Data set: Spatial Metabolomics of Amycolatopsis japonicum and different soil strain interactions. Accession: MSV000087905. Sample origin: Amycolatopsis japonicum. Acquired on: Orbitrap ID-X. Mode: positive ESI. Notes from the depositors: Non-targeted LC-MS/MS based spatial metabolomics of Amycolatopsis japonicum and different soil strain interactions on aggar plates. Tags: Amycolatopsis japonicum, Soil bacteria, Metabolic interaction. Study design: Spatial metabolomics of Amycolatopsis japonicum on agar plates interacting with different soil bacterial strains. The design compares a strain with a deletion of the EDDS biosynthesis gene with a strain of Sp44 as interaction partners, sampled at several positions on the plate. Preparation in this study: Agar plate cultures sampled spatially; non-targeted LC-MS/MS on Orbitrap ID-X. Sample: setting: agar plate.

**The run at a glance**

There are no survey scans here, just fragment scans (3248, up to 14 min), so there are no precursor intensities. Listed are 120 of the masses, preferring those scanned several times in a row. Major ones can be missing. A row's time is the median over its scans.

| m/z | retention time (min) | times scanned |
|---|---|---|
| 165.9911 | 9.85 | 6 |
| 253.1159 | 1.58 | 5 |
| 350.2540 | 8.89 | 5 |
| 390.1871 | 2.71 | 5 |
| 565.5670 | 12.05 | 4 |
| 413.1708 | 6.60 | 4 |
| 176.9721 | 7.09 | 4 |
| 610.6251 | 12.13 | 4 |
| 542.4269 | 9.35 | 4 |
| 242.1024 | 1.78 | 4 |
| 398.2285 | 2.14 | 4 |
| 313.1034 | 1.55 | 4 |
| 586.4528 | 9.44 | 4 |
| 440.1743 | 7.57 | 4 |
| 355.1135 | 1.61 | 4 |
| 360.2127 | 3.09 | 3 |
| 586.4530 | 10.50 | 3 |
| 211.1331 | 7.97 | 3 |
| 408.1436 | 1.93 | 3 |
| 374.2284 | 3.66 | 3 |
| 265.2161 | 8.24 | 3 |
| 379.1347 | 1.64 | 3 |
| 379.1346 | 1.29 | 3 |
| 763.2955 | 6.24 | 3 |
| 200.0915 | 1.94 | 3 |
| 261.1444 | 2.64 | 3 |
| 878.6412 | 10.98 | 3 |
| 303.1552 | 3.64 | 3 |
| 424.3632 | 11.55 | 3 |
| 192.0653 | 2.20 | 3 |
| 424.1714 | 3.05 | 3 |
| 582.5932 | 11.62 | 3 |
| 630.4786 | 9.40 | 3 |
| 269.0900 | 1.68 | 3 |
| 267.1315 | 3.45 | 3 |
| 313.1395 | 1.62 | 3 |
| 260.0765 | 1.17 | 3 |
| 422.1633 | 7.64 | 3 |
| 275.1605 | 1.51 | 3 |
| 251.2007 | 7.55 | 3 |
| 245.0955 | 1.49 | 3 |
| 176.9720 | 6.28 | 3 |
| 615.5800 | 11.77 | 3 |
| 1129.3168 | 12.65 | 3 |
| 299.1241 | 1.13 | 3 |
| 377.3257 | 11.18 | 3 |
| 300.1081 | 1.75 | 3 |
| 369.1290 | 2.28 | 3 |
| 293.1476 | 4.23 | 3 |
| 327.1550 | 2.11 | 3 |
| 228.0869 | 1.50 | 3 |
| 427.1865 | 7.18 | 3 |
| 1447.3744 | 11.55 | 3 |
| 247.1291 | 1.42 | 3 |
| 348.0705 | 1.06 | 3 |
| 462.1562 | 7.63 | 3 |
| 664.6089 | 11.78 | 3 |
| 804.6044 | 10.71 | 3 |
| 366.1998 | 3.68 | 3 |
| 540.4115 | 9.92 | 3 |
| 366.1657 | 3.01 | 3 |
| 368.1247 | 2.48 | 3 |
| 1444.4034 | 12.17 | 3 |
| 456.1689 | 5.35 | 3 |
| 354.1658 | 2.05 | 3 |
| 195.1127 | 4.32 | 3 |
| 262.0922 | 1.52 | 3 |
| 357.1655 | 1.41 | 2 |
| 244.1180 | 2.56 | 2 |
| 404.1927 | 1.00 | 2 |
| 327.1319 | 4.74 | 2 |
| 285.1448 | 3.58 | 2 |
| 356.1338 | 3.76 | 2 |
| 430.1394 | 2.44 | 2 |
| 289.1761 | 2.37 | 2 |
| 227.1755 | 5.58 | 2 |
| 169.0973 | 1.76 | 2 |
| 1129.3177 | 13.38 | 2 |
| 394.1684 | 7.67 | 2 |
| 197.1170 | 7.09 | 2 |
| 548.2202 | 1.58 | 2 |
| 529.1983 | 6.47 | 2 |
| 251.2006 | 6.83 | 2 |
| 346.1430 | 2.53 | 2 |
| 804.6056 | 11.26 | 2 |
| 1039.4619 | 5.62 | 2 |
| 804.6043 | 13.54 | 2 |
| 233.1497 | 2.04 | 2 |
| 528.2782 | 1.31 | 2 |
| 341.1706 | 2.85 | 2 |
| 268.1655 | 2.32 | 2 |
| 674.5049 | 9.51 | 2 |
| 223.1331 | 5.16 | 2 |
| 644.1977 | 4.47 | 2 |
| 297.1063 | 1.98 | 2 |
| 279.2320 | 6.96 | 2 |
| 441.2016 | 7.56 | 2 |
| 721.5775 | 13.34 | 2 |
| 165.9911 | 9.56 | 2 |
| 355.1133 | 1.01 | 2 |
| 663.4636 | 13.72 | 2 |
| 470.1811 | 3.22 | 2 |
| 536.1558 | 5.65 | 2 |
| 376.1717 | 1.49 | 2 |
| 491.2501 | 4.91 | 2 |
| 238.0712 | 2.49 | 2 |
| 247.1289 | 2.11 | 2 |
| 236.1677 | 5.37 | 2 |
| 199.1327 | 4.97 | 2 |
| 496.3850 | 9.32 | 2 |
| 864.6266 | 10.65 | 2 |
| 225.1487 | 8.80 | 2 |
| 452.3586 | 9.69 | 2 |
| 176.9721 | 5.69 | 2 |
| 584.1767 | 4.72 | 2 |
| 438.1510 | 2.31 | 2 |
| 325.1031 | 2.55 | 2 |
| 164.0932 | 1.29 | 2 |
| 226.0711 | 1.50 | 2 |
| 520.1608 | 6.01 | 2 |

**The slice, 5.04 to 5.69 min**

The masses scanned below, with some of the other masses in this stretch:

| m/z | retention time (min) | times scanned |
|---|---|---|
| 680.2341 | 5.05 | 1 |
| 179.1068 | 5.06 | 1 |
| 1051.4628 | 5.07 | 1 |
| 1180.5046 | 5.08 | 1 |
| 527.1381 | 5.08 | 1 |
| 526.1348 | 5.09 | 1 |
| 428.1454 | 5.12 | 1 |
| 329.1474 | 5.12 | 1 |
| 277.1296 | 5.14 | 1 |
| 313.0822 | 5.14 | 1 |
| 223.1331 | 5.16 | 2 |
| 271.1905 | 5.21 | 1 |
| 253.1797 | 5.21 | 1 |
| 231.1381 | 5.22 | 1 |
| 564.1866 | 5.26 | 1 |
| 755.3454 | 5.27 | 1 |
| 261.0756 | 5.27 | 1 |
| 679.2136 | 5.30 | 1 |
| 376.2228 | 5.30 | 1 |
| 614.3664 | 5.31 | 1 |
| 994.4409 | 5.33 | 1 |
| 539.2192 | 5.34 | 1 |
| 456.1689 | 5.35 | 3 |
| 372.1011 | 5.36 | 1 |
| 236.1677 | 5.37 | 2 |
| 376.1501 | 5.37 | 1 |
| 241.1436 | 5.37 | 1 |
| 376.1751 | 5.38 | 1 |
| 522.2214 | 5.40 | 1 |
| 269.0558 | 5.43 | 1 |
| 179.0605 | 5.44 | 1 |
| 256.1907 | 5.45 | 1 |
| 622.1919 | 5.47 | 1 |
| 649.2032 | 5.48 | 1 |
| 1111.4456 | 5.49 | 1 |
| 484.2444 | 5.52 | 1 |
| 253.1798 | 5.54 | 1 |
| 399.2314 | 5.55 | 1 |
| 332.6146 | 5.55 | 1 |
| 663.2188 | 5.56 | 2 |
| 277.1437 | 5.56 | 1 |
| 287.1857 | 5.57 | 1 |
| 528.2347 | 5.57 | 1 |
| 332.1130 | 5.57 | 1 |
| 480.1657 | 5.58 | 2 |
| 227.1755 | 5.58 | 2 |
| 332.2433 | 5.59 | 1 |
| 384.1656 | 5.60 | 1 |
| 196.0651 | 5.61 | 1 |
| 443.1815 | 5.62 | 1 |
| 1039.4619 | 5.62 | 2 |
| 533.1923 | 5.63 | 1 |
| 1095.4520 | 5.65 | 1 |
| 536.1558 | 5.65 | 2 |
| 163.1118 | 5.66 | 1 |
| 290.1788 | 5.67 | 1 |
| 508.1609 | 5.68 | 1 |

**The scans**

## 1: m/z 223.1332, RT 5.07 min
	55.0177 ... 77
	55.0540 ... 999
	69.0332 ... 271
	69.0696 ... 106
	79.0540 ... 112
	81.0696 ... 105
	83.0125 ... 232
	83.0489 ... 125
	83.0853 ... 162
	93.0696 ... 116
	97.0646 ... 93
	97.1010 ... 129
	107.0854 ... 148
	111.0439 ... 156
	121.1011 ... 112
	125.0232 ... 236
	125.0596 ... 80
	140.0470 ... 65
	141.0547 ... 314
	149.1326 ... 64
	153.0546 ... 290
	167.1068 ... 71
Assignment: Composition C13H19O3+; not identified further. (p = 1.00).
Assigned peaks: 167.1068: C10H15O2+ (C3H4O lost); 153.0546: C8H9O3+ (C5H10 lost); 149.1326: C11H17+ (C2H2O3 lost); 141.0547: C7H9O3+ (C6H10 lost); 125.0596: C7H9O2+ (C6H10O lost); 125.0232: C6H5O3+ (C7H14 lost); 121.1011: C9H13+; 111.0439: C6H7O2+; 107.0854: C8H11+; 97.1010: C7H13+; 97.0646: C6H9O+; 93.0696: C7H9+; 83.0853: C6H11+; 83.0489: C5H7O+; 83.0125: C4H3O2+; 81.0696: C6H9+; 79.0540: C6H7+; 69.0696: C5H9+; 69.0332: C4H5O+; 55.0540: C4H7+; 55.0177: C3H3O+

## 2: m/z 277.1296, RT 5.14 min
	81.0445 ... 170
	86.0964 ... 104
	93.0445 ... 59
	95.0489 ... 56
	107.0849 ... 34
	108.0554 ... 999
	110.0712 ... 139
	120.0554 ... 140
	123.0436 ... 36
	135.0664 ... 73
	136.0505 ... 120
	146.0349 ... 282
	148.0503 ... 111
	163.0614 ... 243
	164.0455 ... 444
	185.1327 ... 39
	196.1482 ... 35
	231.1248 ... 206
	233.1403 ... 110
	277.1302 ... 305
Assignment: Ion C13H17N4O3+, likely [M+H]+ of C13H16N4O3; structure open. (p = 0.95).
Assigned peaks: 277.1302: C13H17N4O3+ (precursor); 233.1403: C12H17N4O+ (CO2 lost); 164.0455: C7H6N3O2+; 163.0614: C7H7N4O+; 148.0503: C7H6N3O+; 146.0349: C7H4N3O+; 136.0505: C6H6N3O+; 135.0664: C6H7N4+; 120.0554: C6H6N3+; 110.0712: C5H8N3+; 108.0554: C5H6N3+; 95.0489: C6H7O+; 93.0445: C5H5N2+; 86.0964: C5H12N+; 81.0445: C4H5N2+

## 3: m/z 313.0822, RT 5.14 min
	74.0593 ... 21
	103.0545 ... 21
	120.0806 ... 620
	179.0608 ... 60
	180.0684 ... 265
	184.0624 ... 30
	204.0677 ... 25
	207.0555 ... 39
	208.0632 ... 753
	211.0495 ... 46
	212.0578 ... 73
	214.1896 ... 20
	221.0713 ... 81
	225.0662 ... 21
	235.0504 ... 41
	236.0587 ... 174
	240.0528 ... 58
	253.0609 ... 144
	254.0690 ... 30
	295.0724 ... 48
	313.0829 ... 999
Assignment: Ion C16H13N2O5+, likely [M+H]+ of C16H12N2O5; structure open. (p = 0.98).
Assigned peaks: 313.0829: C16H13N2O5+ (precursor); 253.0609: C14H9N2O3+ (C2H4O2 lost); 221.0713: C14H9N2O+ (C2H4O4 lost); 211.0495: C12H7N2O2+; 208.0632: C13H8N2O+•; 207.0555: C13H7N2O+; 180.0684: C12H8N2+•; 179.0608: C12H7N2+

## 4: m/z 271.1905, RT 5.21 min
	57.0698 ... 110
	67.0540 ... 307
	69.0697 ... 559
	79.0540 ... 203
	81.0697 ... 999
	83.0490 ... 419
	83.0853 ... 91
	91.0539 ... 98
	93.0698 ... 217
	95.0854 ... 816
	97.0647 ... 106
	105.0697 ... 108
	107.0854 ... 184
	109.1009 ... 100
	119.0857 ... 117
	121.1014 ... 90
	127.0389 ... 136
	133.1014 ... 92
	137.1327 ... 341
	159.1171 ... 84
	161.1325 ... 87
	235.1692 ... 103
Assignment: Ion C15H27O4+, likely [M+H]+ of C15H26O4; structure open. (p = 0.97).
Assigned peaks: 235.1692: C15H23O2+ (2 H2O lost); 161.1325: C12H17+; 159.1171: C12H15+; 137.1327: C10H17+; 133.1014: C10H13+; 127.0389: C6H7O3+; 121.1014: C9H13+; 119.0857: C9H11+; 109.1009: C8H13+; 107.0854: C8H11+; 105.0697: C8H9+; 97.0647: C6H9O+; 95.0854: C7H11+; 93.0698: C7H9+; 91.0539: C7H7+; 83.0853: C6H11+; 83.0490: C5H7O+; 81.0697: C6H9+; 79.0540: C6H7+; 69.0697: C5H9+; 67.0540: C5H7+; 57.0698: C4H9+

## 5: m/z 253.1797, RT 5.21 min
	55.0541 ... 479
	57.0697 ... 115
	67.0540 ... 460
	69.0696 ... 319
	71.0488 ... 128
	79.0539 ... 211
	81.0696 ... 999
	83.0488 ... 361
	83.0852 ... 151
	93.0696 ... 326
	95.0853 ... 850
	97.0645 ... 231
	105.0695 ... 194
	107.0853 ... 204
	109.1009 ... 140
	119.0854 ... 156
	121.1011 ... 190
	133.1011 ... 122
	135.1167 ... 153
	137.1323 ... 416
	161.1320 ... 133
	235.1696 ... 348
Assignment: Comes out with scan 4, and the two masses fit one molecule, C15H26O4, as [M+H]+ there and [M+H-H2O]+ here. That would make the ion C15H25O3+.
Assigned peaks: 235.1696: C15H23O2+ (H2O lost); 161.1320: C12H17+ (C3H8O3 lost); 137.1323: C10H17+; 135.1167: C10H15+; 133.1011: C10H13+; 121.1011: C9H13+; 119.0854: C9H11+; 109.1009: C8H13+; 107.0853: C8H11+; 105.0695: C8H9+; 97.0645: C6H9O+; 95.0853: C7H11+; 93.0696: C7H9+; 83.0852: C6H11+; 83.0488: C5H7O+; 81.0696: C6H9+; 79.0539: C6H7+; 71.0488: C4H7O+; 69.0696: C5H9+; 67.0540: C5H7+; 57.0697: C4H9+; 55.0541: C4H7+

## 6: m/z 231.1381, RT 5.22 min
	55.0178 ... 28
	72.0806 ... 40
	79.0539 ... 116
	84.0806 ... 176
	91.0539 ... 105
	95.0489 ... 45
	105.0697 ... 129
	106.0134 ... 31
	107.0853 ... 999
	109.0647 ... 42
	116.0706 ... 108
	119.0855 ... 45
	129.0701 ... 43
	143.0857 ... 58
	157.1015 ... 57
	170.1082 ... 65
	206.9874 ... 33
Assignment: Small ions: 157.1015 C12H13+, 143.0857 C11H11+, 107.0853 C8H11+, 105.0697 C8H9+, 91.0539 C7H7+, 84.0806 C5H10N+, 79.0539 C6H7+. Commonly read as 84.0806 (lysine or pipecolate immonium), though other structures fit. No formula scored well. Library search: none.

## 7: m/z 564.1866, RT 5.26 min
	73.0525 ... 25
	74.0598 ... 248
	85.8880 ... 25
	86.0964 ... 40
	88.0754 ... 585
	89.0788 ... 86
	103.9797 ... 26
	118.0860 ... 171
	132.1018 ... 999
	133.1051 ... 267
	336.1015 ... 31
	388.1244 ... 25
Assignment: Tentative formulas, best first: C30H30NO10+ 0.68. Assuming C30H30NO10+: fragment formulas: 132.1018 C6H14NO2+, 118.0860 C5H12NO2+, 88.0754 C4H10NO+, 86.0964 C5H12N+, 74.0598 C3H8NO+. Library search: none.

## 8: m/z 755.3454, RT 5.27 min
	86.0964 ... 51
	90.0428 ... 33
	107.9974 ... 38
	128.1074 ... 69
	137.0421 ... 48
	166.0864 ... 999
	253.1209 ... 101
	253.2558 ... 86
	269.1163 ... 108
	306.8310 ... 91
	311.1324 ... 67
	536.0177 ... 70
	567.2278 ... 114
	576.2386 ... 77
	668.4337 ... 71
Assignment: Small ions: 166.0864 C9H12NO2+, 128.1074 C7H14NO+, 86.0964 C5H12N+. No formula scored well. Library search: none.

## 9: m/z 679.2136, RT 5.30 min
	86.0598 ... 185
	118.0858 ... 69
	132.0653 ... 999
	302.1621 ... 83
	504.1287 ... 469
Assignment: Small ions: 132.0653 C5H10NO3+, 118.0858 C5H12NO2+, 86.0598 C4H8NO+. Tentative formulas, best first: C34H35N2O13+ 0.27. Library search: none.

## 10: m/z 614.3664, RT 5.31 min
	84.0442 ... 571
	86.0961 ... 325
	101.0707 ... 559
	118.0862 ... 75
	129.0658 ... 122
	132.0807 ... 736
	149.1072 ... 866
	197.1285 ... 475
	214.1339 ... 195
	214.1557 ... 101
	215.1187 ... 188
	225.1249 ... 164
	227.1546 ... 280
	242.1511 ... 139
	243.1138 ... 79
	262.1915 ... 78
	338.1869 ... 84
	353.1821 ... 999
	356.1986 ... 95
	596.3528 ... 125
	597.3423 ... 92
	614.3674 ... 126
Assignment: Ion formula probably C31H48N7O6+. (p = 0.60).
Assigned peaks: 614.3674: C31H48N7O6+ (precursor); 596.3528: C31H46N7O5+ (H2O lost); 353.1821: C16H25N4O5+; 262.1915: C15H24N3O+; 227.1546: C15H19N2+; 225.1249: C14H15N3+•; 214.1339: C13H16N3+; 197.1285: C10H17N2O2+; 149.1072: C9H13N2+; 132.0807: C9H10N+; 129.0658: C5H9N2O2+; 118.0862: C5H12NO2+; 101.0707: C4H9N2O+; 86.0961: C5H12N+; 84.0442: C4H6NO+

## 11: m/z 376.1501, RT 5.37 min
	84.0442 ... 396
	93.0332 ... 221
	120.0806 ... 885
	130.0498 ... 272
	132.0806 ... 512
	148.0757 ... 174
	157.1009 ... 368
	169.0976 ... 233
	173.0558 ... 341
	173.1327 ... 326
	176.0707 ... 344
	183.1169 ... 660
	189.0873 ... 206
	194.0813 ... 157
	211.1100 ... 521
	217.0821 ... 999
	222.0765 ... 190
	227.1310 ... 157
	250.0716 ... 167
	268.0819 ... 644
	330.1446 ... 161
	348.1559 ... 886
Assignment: Ion C18H22N3O6+, likely [M+H]+ of C18H21N3O6; structure open. (p = 0.78).
Assigned peaks: 348.1559: C17H22N3O5+ (CO lost); 330.1446: C17H20N3O4+ (CH2O2 lost); 268.0819: C12H14NO6+; 250.0716: C12H12NO5+; 227.1310: C15H17NO+•; 222.0765: C11H12NO4+; 217.0821: C8H13N2O5+; 211.1100: C13H13N3+•; 194.0813: C10H12NO3+; 189.0873: C7H13N2O4+; 183.1169: C14H15+; 176.0707: C10H10NO2+; 173.1327: C13H17+; 173.0558: C6H9N2O4+; 169.0976: C8H13N2O2+; 157.1009: C12H13+; 148.0757: C9H10NO+; 132.0806: C9H10N+; 130.0498: C5H8NO3+; 120.0806: C8H10N+; 93.0332: C6H5O+; 84.0442: C4H6NO+

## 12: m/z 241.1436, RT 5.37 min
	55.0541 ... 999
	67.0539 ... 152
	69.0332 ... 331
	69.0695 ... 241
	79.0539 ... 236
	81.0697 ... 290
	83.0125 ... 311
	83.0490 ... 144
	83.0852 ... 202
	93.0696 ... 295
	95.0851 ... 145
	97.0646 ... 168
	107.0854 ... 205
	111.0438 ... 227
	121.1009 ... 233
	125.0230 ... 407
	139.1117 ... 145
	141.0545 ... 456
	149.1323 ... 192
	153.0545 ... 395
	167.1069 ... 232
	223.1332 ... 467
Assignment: Ion C13H21O4+, likely [M+H]+ of C13H20O4; structure open. (p = 1.00).
Assigned peaks: 223.1332: C13H19O3+ (H2O lost); 167.1069: C10H15O2+ (C3H6O2 lost); 153.0545: C8H9O3+ (C5H12O lost); 149.1323: C11H17+ (C2H4O4 lost); 141.0545: C7H9O3+; 139.1117: C9H15O+; 125.0230: C6H5O3+; 121.1009: C9H13+; 111.0438: C6H7O2+; 107.0854: C8H11+; 97.0646: C6H9O+; 95.0851: C7H11+; 93.0696: C7H9+; 83.0852: C6H11+; 83.0490: C5H7O+; 83.0125: C4H3O2+; 81.0697: C6H9+; 79.0539: C6H7+; 69.0695: C5H9+; 69.0332: C4H5O+; 67.0539: C5H7+; 55.0541: C4H7+
Ranked candidates for C13H20O4 [M+H]+: Violapyrone L, Cc1c(O)cc(CCCC(O)C(C)C)oc1=O: 11%; Violapyrone F, Cc1c(O)cc(CCCCC(C)(C)O)oc1=O: 4%; other: 85%

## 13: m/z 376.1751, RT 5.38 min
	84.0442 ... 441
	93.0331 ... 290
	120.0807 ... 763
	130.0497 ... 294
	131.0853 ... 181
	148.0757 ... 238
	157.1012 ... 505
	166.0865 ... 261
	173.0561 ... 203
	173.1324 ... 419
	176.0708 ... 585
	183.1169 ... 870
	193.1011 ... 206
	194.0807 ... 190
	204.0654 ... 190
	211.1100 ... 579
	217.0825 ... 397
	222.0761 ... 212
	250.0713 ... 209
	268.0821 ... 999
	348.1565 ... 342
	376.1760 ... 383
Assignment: Ion formula probably C20H26NO6+. (p = 0.83).
Assigned peaks: 376.1760: C20H26NO6+ (precursor); 348.1565: C19H24O6+•; 268.0821: C12H14NO6+; 250.0713: C12H12NO5+; 222.0761: C11H12NO4+; 204.0654: C11H10NO3+; 194.0807: C10H12NO3+; 193.1011: C15H13+; 183.1169: C14H15+; 176.0708: C10H10NO2+; 173.1324: C13H17+; 166.0865: C9H12NO2+; 157.1012: C12H13+; 131.0853: C10H11+; 93.0331: C6H5O+

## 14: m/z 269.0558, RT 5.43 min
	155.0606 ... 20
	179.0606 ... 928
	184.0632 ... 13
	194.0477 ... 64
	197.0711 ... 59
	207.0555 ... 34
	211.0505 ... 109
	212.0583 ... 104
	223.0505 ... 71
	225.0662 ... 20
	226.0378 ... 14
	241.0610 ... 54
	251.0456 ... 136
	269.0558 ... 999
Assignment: Formula C14H8N2O4, ion [M+H]+. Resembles Phenazine-1,6-dicarboxylic acid (c1ccc(C(=O)O)c2nc3cccc(C(=O)O)c3nc12) but not peak for peak; possibly an isomer.
Assigned peaks: 269.0558: C14H9N2O4+ (precursor); 241.0610: C13H9N2O3+ (CO lost); 223.0505: C13H7N2O2+ (CH2O2 lost); 212.0583: C12H8N2O2+•; 211.0505: C12H7N2O2+ (C2H2O2 lost); 197.0711: C12H9N2O+ (C2O3 lost); 179.0606: C12H7N2+ (C2H2O4 lost); 155.0606: C10H7N2+

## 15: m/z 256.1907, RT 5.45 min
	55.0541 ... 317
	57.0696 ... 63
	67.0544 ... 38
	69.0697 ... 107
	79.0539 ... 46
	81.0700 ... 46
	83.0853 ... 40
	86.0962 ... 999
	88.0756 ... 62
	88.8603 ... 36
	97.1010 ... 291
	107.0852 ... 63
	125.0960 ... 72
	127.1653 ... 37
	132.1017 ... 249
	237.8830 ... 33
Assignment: Ion C14H26NO3+, likely [M+H]+ of C14H25NO3; structure open. (p = 0.81).
Assigned peaks: 132.1017: C6H14NO2+; 125.0960: C8H13O+; 107.0852: C8H11+; 97.1010: C7H13+; 88.0756: C4H10NO+; 86.0962: C5H12N+; 81.0700: C6H9+; 79.0539: C6H7+; 69.0697: C5H9+; 57.0696: C4H9+; 55.0541: C4H7+

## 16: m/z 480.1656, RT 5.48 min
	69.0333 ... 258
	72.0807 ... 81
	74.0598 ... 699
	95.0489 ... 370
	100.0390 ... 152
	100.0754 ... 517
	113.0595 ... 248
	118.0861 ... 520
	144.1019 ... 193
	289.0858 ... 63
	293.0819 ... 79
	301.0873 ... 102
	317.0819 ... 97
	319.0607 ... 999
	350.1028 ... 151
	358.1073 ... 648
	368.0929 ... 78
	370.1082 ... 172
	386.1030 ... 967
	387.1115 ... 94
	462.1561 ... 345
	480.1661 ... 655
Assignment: Ion C26H26NO8+, likely [M+H]+ of C26H25NO8; structure open. (p = 0.99). Likely class: Angucyclines.
Assigned peaks: 480.1661: C26H26NO8+ (precursor); 386.1030: C23H16NO5+; 370.1082: C23H16NO4+; 358.1073: C22H16NO4+; 350.1028: C20H16NO5+; 319.0607: C19H11O5+; 289.0858: C19H13O3+; 144.1019: C7H14NO2+; 118.0861: C5H12NO2+; 113.0595: C6H9O2+; 100.0754: C5H10NO+; 100.0390: C4H6NO2+; 95.0489: C6H7O+; 74.0598: C3H8NO+; 72.0807: C4H10N+; 69.0333: C4H5O+

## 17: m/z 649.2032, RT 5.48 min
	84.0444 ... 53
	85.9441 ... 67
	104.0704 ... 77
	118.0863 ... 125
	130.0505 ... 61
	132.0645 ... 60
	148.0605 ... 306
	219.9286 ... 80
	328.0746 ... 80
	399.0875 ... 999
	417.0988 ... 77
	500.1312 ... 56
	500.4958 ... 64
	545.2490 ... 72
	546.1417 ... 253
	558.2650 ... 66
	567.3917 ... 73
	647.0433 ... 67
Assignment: Small ions: 148.0605 C5H10NO4+, 118.0863 C5H12NO2+, 104.0704 C4H10NO2+, 84.0444 C4H6NO+. No formula scored well. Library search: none.

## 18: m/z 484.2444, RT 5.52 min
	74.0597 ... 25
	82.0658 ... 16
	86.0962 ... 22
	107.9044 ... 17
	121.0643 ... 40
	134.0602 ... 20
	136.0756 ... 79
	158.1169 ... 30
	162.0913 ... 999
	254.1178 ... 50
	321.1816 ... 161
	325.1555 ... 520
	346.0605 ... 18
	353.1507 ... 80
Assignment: Ion formula probably C26H34N3O6+. (p = 0.80). Likely class: Carboxylic acids and derivatives.
Assigned peaks: 321.1816: C17H25N2O4+; 254.1178: C16H16NO2+; 162.0913: C10H12NO+; 136.0756: C8H10NO+

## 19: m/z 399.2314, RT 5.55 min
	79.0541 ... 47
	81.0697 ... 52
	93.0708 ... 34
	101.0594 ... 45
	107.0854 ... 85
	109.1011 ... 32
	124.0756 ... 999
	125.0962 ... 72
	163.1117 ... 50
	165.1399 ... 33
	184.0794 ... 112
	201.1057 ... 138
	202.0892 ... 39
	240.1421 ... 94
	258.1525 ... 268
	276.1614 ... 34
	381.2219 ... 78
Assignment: Ion formula probably C20H35N2O4S+. (p = 0.51).
Assigned peaks: 258.1525: C13H24NO2S+; 240.1421: C13H22NOS+; 201.1057: C9H17N2OS+; 184.0794: C9H14NOS+; 163.1117: C11H15O+; 125.0962: C8H13O+; 124.0756: C7H10NO+; 107.0854: C8H11+; 101.0594: C5H9O2+; 81.0697: C6H9+; 79.0541: C6H7+

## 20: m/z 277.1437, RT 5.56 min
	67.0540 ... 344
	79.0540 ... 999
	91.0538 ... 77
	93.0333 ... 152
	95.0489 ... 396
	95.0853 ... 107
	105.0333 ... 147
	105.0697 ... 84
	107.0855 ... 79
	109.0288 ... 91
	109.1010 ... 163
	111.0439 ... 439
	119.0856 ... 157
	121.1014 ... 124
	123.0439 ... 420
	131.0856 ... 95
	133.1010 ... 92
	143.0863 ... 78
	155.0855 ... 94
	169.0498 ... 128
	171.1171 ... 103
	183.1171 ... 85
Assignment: Composition C16H21O4+; not identified further. (p = 1.00).
Assigned peaks: 183.1171: C14H15+ (C2H6O4 lost); 171.1171: C13H15+; 169.0498: C8H9O4+; 155.0855: C12H11+; 133.1010: C10H13+; 131.0856: C10H11+; 123.0439: C7H7O2+; 121.1014: C9H13+; 119.0856: C9H11+; 111.0439: C6H7O2+; 109.1010: C8H13+; 109.0288: C6H5O2+; 107.0855: C8H11+; 105.0697: C8H9+; 105.0333: C7H5O+; 95.0853: C7H11+; 95.0489: C6H7O+; 93.0333: C6H5O+; 91.0538: C7H7+; 79.0540: C6H7+; 67.0540: C5H7+

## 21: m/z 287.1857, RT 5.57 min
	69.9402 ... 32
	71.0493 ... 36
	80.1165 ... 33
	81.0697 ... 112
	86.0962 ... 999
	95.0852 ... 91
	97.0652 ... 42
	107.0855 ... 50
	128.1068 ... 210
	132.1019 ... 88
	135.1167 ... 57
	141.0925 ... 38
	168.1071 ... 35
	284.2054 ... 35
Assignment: Small ions: 135.1167 C10H15+, 128.1068 C7H14NO+, 107.0855 C8H11+, 95.0852 C7H11+, 86.0962 C5H12N+, 81.0697 C6H9+. Commonly read as 86.0962 (leucine or isoleucine immonium), though other structures fit. No formula scored well. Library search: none.

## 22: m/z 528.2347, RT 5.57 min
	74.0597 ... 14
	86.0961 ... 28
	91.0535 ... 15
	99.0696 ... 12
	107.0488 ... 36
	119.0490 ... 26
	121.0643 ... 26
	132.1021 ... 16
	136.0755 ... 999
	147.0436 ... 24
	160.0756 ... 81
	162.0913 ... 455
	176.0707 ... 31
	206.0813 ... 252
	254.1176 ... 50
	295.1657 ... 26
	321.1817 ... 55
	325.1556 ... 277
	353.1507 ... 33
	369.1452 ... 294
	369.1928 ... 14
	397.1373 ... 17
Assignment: Ion C27H34N3O8+, likely [M+H]+ of C27H33N3O8; structure open. (p = 0.90).
Assigned peaks: 369.1452: C20H21N2O5+; 254.1176: C16H16NO2+; 206.0813: C11H12NO3+; 162.0913: C10H12NO+; 160.0756: C10H10NO+; 136.0755: C8H10NO+

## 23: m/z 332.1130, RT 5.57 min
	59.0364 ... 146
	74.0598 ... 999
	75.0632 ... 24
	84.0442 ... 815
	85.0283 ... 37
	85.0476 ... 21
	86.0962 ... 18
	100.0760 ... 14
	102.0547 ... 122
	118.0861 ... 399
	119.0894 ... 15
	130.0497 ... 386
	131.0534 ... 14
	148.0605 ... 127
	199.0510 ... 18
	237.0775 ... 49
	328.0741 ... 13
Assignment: C17H18NO6+ fits the precursor's mass; [M+H]+ of C17H17NO6. Structure not assigned.
Assigned peaks: 148.0605: C5H10NO4+; 130.0497: C5H8NO3+; 118.0861: C5H12NO2+; 102.0547: C4H8NO2+; 84.0442: C4H6NO+; 74.0598: C3H8NO+

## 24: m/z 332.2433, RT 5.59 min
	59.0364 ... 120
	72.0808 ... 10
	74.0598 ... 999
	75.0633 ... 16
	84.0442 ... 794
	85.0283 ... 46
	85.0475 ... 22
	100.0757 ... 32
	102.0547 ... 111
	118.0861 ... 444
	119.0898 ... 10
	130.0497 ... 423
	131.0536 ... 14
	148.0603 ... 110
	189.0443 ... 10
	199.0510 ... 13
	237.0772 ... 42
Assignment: Ion formula probably C17H34NO5+. (p = 0.64).
Assigned peaks: 148.0603: C5H10NO4+; 130.0497: C5H8NO3+; 118.0861: C5H12NO2+; 102.0547: C4H8NO2+; 85.0283: C4H5O2+; 84.0442: C4H6NO+; 74.0598: C3H8NO+

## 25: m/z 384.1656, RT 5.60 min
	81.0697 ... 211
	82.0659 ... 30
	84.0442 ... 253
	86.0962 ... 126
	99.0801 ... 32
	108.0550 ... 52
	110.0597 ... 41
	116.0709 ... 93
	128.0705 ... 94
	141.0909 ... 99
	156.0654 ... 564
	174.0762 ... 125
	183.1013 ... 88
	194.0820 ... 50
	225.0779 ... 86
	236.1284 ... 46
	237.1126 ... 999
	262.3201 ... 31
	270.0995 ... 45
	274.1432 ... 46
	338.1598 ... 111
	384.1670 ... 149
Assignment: Precursor ion composition C18H26NO8+; no structure assigned.
Assigned peaks: 384.1670: C18H26NO8+ (precursor); 338.1598: C17H24NO6+ (CH2O2 lost); 274.1432: C16H20NO3+; 237.1126: C13H17O4+; 236.1284: C13H18NO3+; 183.1013: C10H15O3+; 174.0762: C7H12NO4+; 156.0654: C7H10NO3+; 141.0909: C8H13O2+; 128.0705: C6H10NO2+; 116.0709: C5H10NO2+; 110.0597: C6H8NO+; 86.0962: C5H12N+; 84.0442: C4H6NO+; 81.0697: C6H9+

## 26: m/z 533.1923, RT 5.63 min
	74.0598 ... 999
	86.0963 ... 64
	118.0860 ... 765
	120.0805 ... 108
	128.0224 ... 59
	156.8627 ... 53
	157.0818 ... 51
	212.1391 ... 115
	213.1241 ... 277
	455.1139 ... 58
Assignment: Small ions: 120.0805 C8H10N+, 118.0860 C5H12NO2+, 86.0963 C5H12N+, 74.0598 C3H8NO+. No formula scored well. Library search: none.

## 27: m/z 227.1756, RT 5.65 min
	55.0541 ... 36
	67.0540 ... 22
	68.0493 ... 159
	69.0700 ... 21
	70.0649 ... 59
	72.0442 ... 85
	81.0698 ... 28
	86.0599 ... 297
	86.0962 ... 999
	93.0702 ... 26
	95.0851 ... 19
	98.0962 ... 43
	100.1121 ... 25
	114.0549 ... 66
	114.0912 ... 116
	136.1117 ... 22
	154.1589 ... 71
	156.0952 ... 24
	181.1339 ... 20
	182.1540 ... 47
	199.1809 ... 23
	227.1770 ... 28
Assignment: Composition C12H23N2O2+; not identified further. (p = 1.00). Likely class: Carboxylic acids and derivatives.
Assigned peaks: 227.1770: C12H23N2O2+ (precursor); 182.1540: C11H20NO+ (CH3NO lost); 154.1589: C10H20N+ (C2H3NO2 lost); 114.0912: C6H12NO+; 114.0549: C5H8NO2+; 98.0962: C6H12N+; 86.0962: C5H12N+; 86.0599: C4H8NO+; 72.0442: C3H6NO+; 70.0649: C4H8N+; 68.0493: C4H6N+

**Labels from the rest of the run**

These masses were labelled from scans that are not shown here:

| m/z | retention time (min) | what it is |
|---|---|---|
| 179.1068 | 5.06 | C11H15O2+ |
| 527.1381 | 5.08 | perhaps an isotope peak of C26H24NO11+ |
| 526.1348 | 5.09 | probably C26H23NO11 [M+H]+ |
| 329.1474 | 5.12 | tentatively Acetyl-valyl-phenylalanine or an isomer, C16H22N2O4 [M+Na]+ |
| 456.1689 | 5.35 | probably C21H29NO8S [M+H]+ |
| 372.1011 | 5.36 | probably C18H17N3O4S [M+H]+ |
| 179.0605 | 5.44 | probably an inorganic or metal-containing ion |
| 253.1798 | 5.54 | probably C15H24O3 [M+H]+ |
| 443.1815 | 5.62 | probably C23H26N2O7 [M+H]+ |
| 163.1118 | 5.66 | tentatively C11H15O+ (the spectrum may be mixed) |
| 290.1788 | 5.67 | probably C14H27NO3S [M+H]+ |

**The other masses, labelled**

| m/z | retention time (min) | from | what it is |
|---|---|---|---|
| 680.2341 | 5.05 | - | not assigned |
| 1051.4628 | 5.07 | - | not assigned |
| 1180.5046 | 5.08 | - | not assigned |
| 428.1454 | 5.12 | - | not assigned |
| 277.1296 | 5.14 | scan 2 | probably C13H16N4O3 [M+H]+ |
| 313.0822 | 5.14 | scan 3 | probably C16H12N2O5 [M+H]+ |
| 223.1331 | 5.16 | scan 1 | C13H19O3+ |
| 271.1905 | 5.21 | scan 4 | probably C15H26O4 [M+H]+ |
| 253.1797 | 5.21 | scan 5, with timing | probably [M+H-H2O]+ of the molecule that gives 271.1905 (C15H26O4) |
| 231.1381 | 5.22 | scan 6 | not assigned |
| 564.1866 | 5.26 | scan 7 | not assigned |
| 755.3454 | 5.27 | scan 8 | not assigned |
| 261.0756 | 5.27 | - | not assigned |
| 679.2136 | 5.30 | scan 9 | not assigned |
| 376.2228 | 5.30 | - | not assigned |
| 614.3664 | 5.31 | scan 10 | tentatively C31H48N7O6+ |
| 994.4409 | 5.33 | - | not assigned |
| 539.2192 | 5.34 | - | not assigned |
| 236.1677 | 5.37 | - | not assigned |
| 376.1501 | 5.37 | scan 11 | probably C18H21N3O6 [M+H]+ |
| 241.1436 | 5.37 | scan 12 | probably C13H20O4 [M+H]+ |
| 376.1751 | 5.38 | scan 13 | tentatively C20H26NO6+ |
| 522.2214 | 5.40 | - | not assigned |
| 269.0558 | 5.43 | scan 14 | tentatively Phenazine-1,6-dicarboxylic acid or an isomer, C14H8N2O4 [M+H]+ |
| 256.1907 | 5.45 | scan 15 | probably C14H25NO3 [M+H]+ |
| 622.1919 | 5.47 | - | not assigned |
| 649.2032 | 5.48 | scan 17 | not assigned |
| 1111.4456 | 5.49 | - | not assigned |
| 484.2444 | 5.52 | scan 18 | tentatively C26H34N3O6+ |
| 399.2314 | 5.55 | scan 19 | tentatively C20H35N2O4S+ |
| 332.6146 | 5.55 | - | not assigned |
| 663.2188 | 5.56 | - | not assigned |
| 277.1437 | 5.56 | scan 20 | C16H21O4+ |
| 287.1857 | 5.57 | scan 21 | not assigned |
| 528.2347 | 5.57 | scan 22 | probably C27H33N3O8 [M+H]+ |
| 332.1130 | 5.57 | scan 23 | probably C17H17NO6 [M+H]+ |
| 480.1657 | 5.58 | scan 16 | probably C26H25NO8 [M+H]+ |
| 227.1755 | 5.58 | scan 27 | C12H23N2O2+ |
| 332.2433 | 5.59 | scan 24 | tentatively C17H34NO5+ |
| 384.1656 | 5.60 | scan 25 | C18H26NO8+ |
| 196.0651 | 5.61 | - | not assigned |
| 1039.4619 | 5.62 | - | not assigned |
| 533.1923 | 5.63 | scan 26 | not assigned |
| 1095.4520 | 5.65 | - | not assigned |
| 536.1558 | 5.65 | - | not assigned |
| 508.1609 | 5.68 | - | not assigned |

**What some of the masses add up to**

- At 5.21 min, 2 masses probably come from one molecule, C15H26O4: 271.1905 [M+H]+ and 253.1797 [M+H-H2O]+.